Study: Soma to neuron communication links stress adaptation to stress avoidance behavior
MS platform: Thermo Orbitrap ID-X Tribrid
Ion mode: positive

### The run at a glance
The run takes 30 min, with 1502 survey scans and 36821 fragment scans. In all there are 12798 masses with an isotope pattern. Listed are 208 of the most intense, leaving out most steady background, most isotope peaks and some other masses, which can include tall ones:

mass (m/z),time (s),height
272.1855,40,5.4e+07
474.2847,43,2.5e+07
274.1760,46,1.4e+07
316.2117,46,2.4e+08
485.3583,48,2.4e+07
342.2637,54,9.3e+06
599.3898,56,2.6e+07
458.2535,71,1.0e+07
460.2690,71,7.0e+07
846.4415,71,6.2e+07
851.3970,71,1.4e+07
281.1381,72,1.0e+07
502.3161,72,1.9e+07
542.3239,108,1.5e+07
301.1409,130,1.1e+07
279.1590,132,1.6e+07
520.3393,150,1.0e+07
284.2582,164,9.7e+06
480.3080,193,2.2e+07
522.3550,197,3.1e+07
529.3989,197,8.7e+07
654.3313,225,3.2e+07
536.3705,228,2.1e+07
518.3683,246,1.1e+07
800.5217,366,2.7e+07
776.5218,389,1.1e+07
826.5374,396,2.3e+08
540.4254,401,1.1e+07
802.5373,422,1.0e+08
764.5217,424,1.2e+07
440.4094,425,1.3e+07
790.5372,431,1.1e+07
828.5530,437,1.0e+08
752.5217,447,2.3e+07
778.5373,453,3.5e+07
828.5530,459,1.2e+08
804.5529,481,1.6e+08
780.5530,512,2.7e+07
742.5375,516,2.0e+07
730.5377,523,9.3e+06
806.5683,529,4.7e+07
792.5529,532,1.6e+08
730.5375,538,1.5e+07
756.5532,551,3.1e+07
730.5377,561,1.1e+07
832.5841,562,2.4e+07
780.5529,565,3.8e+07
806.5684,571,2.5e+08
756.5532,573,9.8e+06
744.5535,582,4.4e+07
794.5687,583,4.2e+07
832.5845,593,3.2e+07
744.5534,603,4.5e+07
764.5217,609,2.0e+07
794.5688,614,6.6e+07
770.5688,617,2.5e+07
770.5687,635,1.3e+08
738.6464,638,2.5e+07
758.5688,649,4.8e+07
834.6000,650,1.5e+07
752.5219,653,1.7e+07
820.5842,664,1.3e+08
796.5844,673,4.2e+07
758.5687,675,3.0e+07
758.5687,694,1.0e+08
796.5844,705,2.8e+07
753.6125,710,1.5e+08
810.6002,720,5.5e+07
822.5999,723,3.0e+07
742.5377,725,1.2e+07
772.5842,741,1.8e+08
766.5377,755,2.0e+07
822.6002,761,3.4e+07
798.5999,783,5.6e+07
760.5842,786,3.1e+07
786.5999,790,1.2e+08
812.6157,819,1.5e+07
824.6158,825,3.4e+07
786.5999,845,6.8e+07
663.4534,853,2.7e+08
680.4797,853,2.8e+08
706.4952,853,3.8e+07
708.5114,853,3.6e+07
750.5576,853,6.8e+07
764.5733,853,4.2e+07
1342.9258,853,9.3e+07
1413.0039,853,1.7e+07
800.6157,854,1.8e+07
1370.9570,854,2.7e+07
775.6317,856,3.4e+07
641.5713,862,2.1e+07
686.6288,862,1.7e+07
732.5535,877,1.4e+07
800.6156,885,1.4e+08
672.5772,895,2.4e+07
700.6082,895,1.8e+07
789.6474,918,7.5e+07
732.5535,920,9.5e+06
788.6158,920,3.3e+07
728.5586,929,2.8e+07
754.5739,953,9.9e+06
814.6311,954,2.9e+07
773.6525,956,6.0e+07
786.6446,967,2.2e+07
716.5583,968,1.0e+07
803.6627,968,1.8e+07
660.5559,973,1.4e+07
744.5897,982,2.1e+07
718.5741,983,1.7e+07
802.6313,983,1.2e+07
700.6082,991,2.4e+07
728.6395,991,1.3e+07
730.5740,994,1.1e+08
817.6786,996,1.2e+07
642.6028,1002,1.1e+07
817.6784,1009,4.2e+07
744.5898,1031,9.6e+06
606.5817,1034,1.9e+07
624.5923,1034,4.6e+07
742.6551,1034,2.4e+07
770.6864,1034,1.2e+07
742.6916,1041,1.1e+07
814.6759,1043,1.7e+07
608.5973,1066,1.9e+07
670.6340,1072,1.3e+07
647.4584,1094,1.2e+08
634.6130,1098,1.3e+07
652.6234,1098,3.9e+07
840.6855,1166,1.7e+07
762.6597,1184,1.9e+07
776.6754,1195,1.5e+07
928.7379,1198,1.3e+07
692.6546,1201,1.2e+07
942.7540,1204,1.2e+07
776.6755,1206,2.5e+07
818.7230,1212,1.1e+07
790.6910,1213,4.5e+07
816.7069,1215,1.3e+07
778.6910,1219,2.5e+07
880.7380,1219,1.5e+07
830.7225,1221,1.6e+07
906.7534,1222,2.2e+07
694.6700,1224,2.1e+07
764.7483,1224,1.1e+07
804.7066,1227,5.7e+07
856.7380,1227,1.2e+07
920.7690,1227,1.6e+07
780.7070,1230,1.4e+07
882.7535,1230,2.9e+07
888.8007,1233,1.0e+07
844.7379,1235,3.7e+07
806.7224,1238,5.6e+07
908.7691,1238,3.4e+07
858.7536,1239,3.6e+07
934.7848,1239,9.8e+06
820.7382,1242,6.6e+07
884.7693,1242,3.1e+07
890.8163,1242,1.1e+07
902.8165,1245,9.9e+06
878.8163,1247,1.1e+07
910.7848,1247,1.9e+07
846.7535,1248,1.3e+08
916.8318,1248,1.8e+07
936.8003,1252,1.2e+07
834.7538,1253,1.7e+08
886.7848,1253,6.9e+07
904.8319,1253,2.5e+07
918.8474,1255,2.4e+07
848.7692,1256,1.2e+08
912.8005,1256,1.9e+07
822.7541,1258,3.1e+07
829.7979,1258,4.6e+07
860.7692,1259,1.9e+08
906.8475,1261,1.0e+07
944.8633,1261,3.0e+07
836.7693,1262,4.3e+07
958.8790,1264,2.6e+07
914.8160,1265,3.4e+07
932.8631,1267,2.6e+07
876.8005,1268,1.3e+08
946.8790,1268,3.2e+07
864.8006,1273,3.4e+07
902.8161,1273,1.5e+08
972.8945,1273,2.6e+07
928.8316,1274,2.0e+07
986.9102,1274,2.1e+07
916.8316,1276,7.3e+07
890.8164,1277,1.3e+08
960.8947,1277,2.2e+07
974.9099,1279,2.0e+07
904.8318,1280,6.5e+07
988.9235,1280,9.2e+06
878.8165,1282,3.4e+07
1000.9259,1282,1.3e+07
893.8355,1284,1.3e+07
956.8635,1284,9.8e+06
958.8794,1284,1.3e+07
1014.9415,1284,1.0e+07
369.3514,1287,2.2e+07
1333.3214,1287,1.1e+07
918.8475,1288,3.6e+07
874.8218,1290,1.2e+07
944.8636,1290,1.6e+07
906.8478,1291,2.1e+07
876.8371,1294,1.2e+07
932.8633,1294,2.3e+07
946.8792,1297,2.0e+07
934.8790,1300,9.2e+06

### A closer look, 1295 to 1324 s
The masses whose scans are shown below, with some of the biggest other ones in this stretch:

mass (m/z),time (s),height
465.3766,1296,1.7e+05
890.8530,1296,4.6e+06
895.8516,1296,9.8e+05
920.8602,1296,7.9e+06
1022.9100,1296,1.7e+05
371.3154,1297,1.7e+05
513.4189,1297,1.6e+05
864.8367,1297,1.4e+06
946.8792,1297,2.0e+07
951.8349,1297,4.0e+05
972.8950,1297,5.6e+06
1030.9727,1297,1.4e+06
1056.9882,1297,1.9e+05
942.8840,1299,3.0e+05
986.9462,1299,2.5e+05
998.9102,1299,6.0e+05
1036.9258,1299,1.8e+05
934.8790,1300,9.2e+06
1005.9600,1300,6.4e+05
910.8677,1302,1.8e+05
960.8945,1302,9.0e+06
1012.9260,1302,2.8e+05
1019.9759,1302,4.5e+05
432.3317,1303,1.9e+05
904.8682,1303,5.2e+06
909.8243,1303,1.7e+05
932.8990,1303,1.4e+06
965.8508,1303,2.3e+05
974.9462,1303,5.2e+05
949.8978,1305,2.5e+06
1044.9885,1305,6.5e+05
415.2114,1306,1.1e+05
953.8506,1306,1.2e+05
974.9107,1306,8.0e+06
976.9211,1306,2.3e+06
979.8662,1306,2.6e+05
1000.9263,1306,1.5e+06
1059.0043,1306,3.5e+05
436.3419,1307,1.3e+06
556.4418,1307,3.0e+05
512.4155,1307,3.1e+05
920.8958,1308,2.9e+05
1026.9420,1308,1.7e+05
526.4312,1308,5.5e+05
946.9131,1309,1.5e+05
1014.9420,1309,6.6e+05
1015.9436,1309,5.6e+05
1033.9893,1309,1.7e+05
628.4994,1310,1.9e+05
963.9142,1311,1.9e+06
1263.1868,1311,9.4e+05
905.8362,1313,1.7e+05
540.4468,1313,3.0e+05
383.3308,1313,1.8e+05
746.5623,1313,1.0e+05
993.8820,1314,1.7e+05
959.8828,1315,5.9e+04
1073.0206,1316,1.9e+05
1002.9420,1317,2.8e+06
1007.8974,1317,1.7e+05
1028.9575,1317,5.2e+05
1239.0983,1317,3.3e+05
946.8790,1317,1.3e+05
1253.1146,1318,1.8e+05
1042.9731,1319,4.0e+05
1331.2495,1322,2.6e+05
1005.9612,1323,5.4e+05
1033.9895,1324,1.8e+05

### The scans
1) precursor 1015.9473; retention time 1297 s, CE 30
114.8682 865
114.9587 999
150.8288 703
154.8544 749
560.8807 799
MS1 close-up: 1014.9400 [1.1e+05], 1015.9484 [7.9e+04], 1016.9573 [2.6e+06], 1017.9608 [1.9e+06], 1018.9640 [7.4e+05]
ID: Tentative composition C65H124NO6+. What was isolated is the M+1 isotope of that ion.

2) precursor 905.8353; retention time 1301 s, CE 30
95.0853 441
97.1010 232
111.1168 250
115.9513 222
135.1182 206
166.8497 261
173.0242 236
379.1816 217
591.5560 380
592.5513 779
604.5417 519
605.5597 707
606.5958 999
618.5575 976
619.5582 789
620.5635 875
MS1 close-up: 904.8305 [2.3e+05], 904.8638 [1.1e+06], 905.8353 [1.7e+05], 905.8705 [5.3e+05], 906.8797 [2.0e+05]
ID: Ion formula C57H110NO6+; adduct and structure open. What was isolated is the M+1 isotope of that ion. The spectrum may be mixed.

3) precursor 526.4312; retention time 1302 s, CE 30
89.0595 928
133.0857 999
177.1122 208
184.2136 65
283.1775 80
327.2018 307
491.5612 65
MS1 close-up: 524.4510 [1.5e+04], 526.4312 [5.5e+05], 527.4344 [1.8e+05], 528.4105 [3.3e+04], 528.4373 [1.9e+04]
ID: Likely formula C27H56O8 ([M+NH4]+, ion C27H60NO8+). Likely class: Organooxygen compounds.
Possible structures for C27H56O8 [M+NH4]+ (probability): CCCCCCCCCCCCCOCCOCCOCCOCCOCCOCCOCCO 19%; CCCCCCCCCCCC(C)OCCOCCOCCOCCOCCOCCOCCO (in silico) 10%; not listed 71%

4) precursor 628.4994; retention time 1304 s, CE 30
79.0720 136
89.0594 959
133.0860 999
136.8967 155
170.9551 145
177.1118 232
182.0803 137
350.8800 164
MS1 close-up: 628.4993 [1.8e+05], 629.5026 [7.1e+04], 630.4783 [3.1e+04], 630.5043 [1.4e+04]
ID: Tentatively CCCCCCCCCCCCCCOCCOCCOCCOCCOCCOCCOCCOCCOCCO or a related isomer (C32H66O10, [M+NH4]+). Likely class: Organooxygen compounds.
Assigned peaks: 89.0594 = C4H9O2+; 133.0860 = C6H13O3+; 177.1118 = C8H17O4+; 182.0803 = C9H12NO3+

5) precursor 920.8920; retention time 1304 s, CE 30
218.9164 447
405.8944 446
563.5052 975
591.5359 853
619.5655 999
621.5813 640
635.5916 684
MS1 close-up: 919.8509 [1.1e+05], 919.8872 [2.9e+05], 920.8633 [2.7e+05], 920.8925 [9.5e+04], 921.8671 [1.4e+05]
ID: Tentative composition C59H116NO5+. What was isolated is the M+2 isotope of that ion. The spectrum may be mixed.

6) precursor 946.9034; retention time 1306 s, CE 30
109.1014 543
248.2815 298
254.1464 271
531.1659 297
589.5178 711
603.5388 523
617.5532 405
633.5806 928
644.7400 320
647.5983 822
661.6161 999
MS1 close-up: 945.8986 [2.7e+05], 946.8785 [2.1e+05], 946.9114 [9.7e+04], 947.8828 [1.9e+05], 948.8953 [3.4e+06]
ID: Tentative composition C61H118NO5+. What was isolated is the M+2 isotope of that ion. The spectrum may be mixed.

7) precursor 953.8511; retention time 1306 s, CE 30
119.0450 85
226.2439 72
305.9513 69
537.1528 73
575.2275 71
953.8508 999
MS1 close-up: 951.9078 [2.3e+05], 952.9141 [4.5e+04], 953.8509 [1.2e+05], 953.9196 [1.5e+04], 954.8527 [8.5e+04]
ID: Ion formula C60H114NaO6+; adduct and structure open. This ion alone may not settle the call.

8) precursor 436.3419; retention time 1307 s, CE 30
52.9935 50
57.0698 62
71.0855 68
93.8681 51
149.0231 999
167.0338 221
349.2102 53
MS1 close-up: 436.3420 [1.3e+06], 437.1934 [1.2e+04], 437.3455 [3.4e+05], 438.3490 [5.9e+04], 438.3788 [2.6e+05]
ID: Likely formula C26H42O4 ([M+NH4]+, ion C26H46NO4+). Likely class: Benzene and substituted derivatives.
Assigned peaks: 57.0698 = C4H9+; 71.0855 = C5H11+; 149.0231 = C8H5O3+; 167.0338 = C8H7O4+
Possible structures for C26H42O4 [M+NH4]+ (probability): Dinonyl phthalate, CCCCCCCCCOC(=O)c1ccccc1C(=O)OCCCCCCCCC 11%; Octyl decyl phthalate, CCCCCCCCCCOC(=O)c1ccccc1C(=O)OCCCCCCCC 5%; 1-O-heptyl 2-O-undecyl benzene-1,2-dicarboxylate, CCCCCCCCCCCOC(=O)c1ccccc1C(=O)OCCCCCCC 4%; bis(2-ethylheptyl) benzene-1,2-dicarboxylate, CCCCCC(CC)COC(=O)c1ccccc1C(=O)OCC(CC)CCCCC 3%; not listed 77%

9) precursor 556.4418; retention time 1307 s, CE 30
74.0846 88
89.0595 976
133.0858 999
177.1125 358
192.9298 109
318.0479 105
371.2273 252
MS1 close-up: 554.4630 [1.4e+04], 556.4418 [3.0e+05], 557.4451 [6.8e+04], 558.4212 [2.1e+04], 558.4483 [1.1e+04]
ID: Likely Octaethylene glycol monododecyl ether, CCCCCCCCCCCCOCCOCCOCCOCCOCCOCCOCCOCCO or a close isomer (C28H58O9, [M+NH4]+). Likely class: Organooxygen compounds.
Assigned peaks: 89.0595 = C4H9O2+; 133.0858 = C6H13O3+; 177.1125 = C8H17O4+; 371.2273 = C16H35O9+ (loss of C12H27N)

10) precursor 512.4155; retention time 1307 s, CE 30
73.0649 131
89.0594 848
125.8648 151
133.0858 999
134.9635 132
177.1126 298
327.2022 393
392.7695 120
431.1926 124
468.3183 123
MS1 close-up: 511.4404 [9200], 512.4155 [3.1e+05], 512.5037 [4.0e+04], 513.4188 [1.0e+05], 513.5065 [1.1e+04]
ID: Likely formula C26H54O8 ([M+NH4]+, ion C26H58NO8+). Likely class: Organooxygen compounds.
Assigned peaks: 73.0649 = C4H9O+; 89.0594 = C4H9O2+; 133.0858 = C6H13O3+; 177.1126 = C8H17O4+

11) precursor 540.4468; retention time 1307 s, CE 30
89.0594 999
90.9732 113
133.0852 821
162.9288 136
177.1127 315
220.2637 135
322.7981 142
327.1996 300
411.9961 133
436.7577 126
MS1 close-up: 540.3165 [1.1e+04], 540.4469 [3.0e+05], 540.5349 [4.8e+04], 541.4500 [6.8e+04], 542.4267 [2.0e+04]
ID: By mass alone: 133.0852 C6H13O3+, 89.0594 C4H9O2+. Possible markers: 133.0852 (polyethylene glycol unit), 89.0594 (polyethylene glycol unit). Formula: undetermined. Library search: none.

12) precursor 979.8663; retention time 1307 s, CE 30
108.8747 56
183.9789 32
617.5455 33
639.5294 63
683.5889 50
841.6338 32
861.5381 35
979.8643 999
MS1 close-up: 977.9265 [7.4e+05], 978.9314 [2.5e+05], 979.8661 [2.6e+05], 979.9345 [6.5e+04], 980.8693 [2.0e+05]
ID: Ion formula C62H116NaO6+; adduct and structure open. This ion alone may not settle the call.

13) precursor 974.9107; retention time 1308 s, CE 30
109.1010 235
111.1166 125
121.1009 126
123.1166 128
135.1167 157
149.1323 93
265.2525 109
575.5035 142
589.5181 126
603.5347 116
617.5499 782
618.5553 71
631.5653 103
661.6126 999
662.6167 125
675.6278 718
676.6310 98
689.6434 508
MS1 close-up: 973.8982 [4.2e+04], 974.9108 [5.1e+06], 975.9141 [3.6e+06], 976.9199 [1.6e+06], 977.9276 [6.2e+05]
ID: Level 3: TG 59:2 | C62H116O6 | [M+NH4]+.
Assigned peaks: 109.1010 = C8H13+; 111.1166 = C8H15+; 121.1009 = C9H13+; 123.1166 = C9H15+; 135.1167 = C10H15+; 149.1323 = C11H17+; 265.2525 = C18H33O+; 575.5035 = C37H67O4+; 589.5181 = C38H69O4+; 603.5347 = C39H71O4+; 617.5499 = C40H73O4+; 631.5653 = C41H75O4+; 661.6126 = C43H81O4+; 675.6278 = C44H83O4+; 689.6434 = C45H85O4+

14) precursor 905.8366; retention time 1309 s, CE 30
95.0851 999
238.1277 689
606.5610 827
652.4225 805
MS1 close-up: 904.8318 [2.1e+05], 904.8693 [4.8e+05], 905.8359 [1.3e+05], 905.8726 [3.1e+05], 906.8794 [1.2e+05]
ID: Ion formula C57H110NO6+; adduct and structure open. Likely class: Glycerolipids. What was isolated is the M+1 isotope of that ion. The spectrum may be mixed.

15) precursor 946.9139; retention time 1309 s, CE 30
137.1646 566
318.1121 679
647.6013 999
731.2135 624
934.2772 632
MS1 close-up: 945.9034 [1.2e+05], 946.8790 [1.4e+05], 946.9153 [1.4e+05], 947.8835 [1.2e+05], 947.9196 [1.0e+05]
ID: Tentative composition C61H120NO5+. A better scan would help confirm this. Some main peaks are unassigned, so the spectrum may be mixed. The spectrum may be mixed.

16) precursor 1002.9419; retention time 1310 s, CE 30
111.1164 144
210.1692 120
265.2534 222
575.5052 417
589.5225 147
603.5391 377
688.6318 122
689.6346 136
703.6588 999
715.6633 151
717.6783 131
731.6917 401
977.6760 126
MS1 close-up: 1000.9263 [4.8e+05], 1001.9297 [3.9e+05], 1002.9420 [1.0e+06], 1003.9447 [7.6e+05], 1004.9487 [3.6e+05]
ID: Tentative composition C64H124NO6+. A better scan would help confirm this.

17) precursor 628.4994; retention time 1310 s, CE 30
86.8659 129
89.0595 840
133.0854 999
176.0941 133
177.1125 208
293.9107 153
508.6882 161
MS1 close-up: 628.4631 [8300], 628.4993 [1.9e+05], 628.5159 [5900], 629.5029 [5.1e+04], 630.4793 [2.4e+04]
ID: Tentatively CCCCCCCCCCCCCCOCCOCCOCCOCCOCCOCCOCCOCCOCCO or a related isomer (C32H66O10, [M+NH4]+). Likely class: Organooxygen compounds.
Assigned peaks: 89.0595 = C4H9O2+; 133.0854 = C6H13O3+; 177.1125 = C8H17O4+

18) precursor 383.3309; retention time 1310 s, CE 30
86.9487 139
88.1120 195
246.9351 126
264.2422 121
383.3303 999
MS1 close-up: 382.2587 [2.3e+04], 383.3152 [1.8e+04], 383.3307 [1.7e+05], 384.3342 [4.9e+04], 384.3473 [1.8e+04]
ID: Tentative composition C27H43O+. A better scan would help confirm this.

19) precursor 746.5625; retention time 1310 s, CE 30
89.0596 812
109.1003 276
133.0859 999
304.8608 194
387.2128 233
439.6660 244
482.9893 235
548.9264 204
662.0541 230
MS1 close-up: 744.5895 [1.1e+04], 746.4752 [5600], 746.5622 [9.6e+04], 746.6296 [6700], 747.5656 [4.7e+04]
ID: Tentative composition C37H80NO13+.
Assigned peaks: 89.0596 = C4H9O2+; 109.1003 = C8H13+; 133.0859 = C6H13O3+

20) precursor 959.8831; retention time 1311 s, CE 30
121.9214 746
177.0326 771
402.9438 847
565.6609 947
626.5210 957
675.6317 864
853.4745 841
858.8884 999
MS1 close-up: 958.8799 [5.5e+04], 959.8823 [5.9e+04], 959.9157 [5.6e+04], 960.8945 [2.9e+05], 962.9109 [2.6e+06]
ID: Tentative composition C61H116NO6+. What was isolated is the M+1 isotope of that ion.

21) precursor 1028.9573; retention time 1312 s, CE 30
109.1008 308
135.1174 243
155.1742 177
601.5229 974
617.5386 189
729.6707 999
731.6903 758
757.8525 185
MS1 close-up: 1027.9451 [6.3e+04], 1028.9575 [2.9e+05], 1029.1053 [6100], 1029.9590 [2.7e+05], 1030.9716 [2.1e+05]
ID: Ion formula C66H126NO6+; adduct and structure open.

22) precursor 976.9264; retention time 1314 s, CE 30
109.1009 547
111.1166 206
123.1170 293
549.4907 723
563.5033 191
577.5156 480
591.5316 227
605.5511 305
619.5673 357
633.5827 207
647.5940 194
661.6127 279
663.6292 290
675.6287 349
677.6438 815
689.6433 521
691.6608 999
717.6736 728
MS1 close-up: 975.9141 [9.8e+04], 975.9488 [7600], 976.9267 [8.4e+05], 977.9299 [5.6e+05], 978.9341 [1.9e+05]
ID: [M+NH4]+ of TG 59:1, C62H118O6 (rule-based lipid annotation).
Assigned peaks: 109.1009 = C8H13+; 111.1166 = C8H15+; 123.1170 = C9H15+; 563.5033 = C36H67O4+; 661.6127 = C43H81O4+; 663.6292 = C43H83O4+; 675.6287 = C44H83O4+; 677.6438 = C44H85O4+; 689.6433 = C45H85O4+; 717.6736 = C47H89O4+

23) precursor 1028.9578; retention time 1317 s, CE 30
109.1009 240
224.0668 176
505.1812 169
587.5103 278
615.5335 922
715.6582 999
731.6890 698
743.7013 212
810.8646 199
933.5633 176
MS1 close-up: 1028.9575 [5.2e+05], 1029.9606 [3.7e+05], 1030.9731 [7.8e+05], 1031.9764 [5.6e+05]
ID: Ion formula C66H126NO6+; adduct and structure open. Likely class: Glycerolipids.
Assigned peaks: 109.1009 = C8H13+; 224.0668 = C11H12O5+•; 615.5335 = C40H71O4+; 715.6582 = C47H87O4+; 731.6890 = C48H91O4+

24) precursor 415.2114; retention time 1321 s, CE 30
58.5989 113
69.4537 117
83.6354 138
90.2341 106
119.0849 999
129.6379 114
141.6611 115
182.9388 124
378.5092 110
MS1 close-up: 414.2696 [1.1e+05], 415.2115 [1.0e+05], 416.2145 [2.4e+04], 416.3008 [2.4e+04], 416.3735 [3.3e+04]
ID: Tentative composition C24H31O6+. A better scan would help confirm this.
Assigned peaks: 119.0849 = C9H11+
Possible structures (probability): Schizandrin, COc1cc2c(c(OC)c1OC)-c1c(cc(OC)c(OC)c1OC)CC(C)(O)C(C)C2 as [M+H-H2O]+ 27%; Dimethyldibenzylidene sorbitol, Cc1ccc(C2OC3COC(c4ccc(C)c(C)c4)OC3C(C(O)CO)O2)cc1C as [M+H]+ 3%; not listed 70%

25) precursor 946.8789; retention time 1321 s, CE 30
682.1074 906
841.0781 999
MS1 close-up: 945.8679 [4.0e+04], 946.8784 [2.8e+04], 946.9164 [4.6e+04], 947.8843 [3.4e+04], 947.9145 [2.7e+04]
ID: Tentative composition C60H116NO6+. A better scan would help confirm this. Some main peaks are unassigned, so the spectrum may be mixed. The spectrum may be mixed.

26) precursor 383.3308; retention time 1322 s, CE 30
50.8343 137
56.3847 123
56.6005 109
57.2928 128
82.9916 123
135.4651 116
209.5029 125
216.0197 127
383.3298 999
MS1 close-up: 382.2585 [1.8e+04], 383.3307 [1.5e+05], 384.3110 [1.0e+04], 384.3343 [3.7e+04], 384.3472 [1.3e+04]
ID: Tentative composition C27H43O+. A better scan would help confirm this.

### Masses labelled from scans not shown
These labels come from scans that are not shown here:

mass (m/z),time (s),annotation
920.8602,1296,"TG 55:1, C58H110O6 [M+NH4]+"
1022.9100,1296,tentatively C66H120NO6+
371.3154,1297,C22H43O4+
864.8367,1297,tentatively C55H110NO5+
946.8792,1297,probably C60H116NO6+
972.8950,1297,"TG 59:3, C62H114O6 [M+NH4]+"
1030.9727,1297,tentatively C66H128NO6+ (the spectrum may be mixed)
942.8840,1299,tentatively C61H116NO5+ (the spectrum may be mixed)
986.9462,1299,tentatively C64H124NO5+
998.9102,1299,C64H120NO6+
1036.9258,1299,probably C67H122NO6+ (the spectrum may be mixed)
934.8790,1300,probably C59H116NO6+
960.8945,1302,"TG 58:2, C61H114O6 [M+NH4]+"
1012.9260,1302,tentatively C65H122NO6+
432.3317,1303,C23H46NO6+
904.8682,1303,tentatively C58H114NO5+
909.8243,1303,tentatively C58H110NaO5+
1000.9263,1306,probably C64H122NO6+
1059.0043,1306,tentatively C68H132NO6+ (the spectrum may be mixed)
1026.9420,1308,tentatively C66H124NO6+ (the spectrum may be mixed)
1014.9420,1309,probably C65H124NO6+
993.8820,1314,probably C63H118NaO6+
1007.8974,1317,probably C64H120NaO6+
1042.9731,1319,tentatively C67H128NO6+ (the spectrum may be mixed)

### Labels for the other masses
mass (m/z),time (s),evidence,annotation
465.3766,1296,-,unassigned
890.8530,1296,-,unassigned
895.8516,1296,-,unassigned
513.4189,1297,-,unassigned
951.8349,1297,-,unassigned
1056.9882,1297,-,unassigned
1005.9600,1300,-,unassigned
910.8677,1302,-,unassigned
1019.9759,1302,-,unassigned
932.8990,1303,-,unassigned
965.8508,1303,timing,probably [M+Na]+ of the molecule that gives 960.8945 (TG 58:2)
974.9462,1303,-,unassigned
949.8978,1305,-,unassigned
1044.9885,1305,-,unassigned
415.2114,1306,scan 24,tentatively C24H31O6+
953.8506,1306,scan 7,probably C60H114NaO6+
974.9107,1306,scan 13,"TG 59:2, C62H116O6 [M+NH4]+"
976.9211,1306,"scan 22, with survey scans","probably an isotope peak of 974.9107, and not the ion that its scan alone suggests"
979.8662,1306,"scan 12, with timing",probably [M+Na]+ of the molecule that gives 974.9107 (TG 59:2)
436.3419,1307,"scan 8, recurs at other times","probably C26H42O4 [M+NH4]+ (perhaps background, or a peak's tail)"
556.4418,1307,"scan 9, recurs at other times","likely Octaethylene glycol monododecyl ether or an isomer, C28H58O9 [M+NH4]+, usually a lab contaminant (perhaps background, or a peak's tail)"
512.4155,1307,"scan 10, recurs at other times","probably C26H54O8 [M+NH4]+ (perhaps background, or a peak's tail)"
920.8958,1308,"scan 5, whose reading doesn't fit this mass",unassigned
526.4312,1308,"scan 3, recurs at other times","probably C27H56O8 [M+NH4]+ (perhaps background, or a peak's tail)"
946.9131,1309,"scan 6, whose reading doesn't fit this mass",unassigned
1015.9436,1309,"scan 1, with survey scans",probably an isotope peak of 1014.9420
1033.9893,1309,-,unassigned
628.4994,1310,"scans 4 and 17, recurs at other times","tentatively CCCCCCCCCCCCCCOCCOCCOCCOCCOCCOCCOCCOCCOCCO or an isomer, C32H66O10 [M+NH4]+, usually a lab contaminant (perhaps background, or a peak's tail)"
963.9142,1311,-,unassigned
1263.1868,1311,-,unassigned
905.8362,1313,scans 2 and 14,perhaps an isotope peak of C57H110NO6+
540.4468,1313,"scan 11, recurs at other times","unassigned (perhaps background, or a peak's tail)"
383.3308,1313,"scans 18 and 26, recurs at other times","tentatively C27H43O+ (perhaps background, or a peak's tail)"
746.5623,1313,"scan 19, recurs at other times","tentatively C37H80NO13+ (perhaps background, or a peak's tail)"
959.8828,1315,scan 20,perhaps an isotope peak of C61H116NO6+
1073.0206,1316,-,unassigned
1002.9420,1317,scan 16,tentatively C64H124NO6+
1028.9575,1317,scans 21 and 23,probably C66H126NO6+
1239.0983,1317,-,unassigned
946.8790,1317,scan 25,tentatively C60H116NO6+ (the spectrum may be mixed)
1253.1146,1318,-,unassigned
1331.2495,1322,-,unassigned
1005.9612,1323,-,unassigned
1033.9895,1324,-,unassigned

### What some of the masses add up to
- At 1302 s, 2 masses probably come from one molecule, TG 58:2 (C61H114O6): 960.8945 [M+NH4]+ and 965.8508 [M+Na]+.
- At 1306 s, 2 masses probably come from one molecule, TG 59:2 (C62H116O6): 974.9107 [M+NH4]+ and 979.8662 [M+Na]+.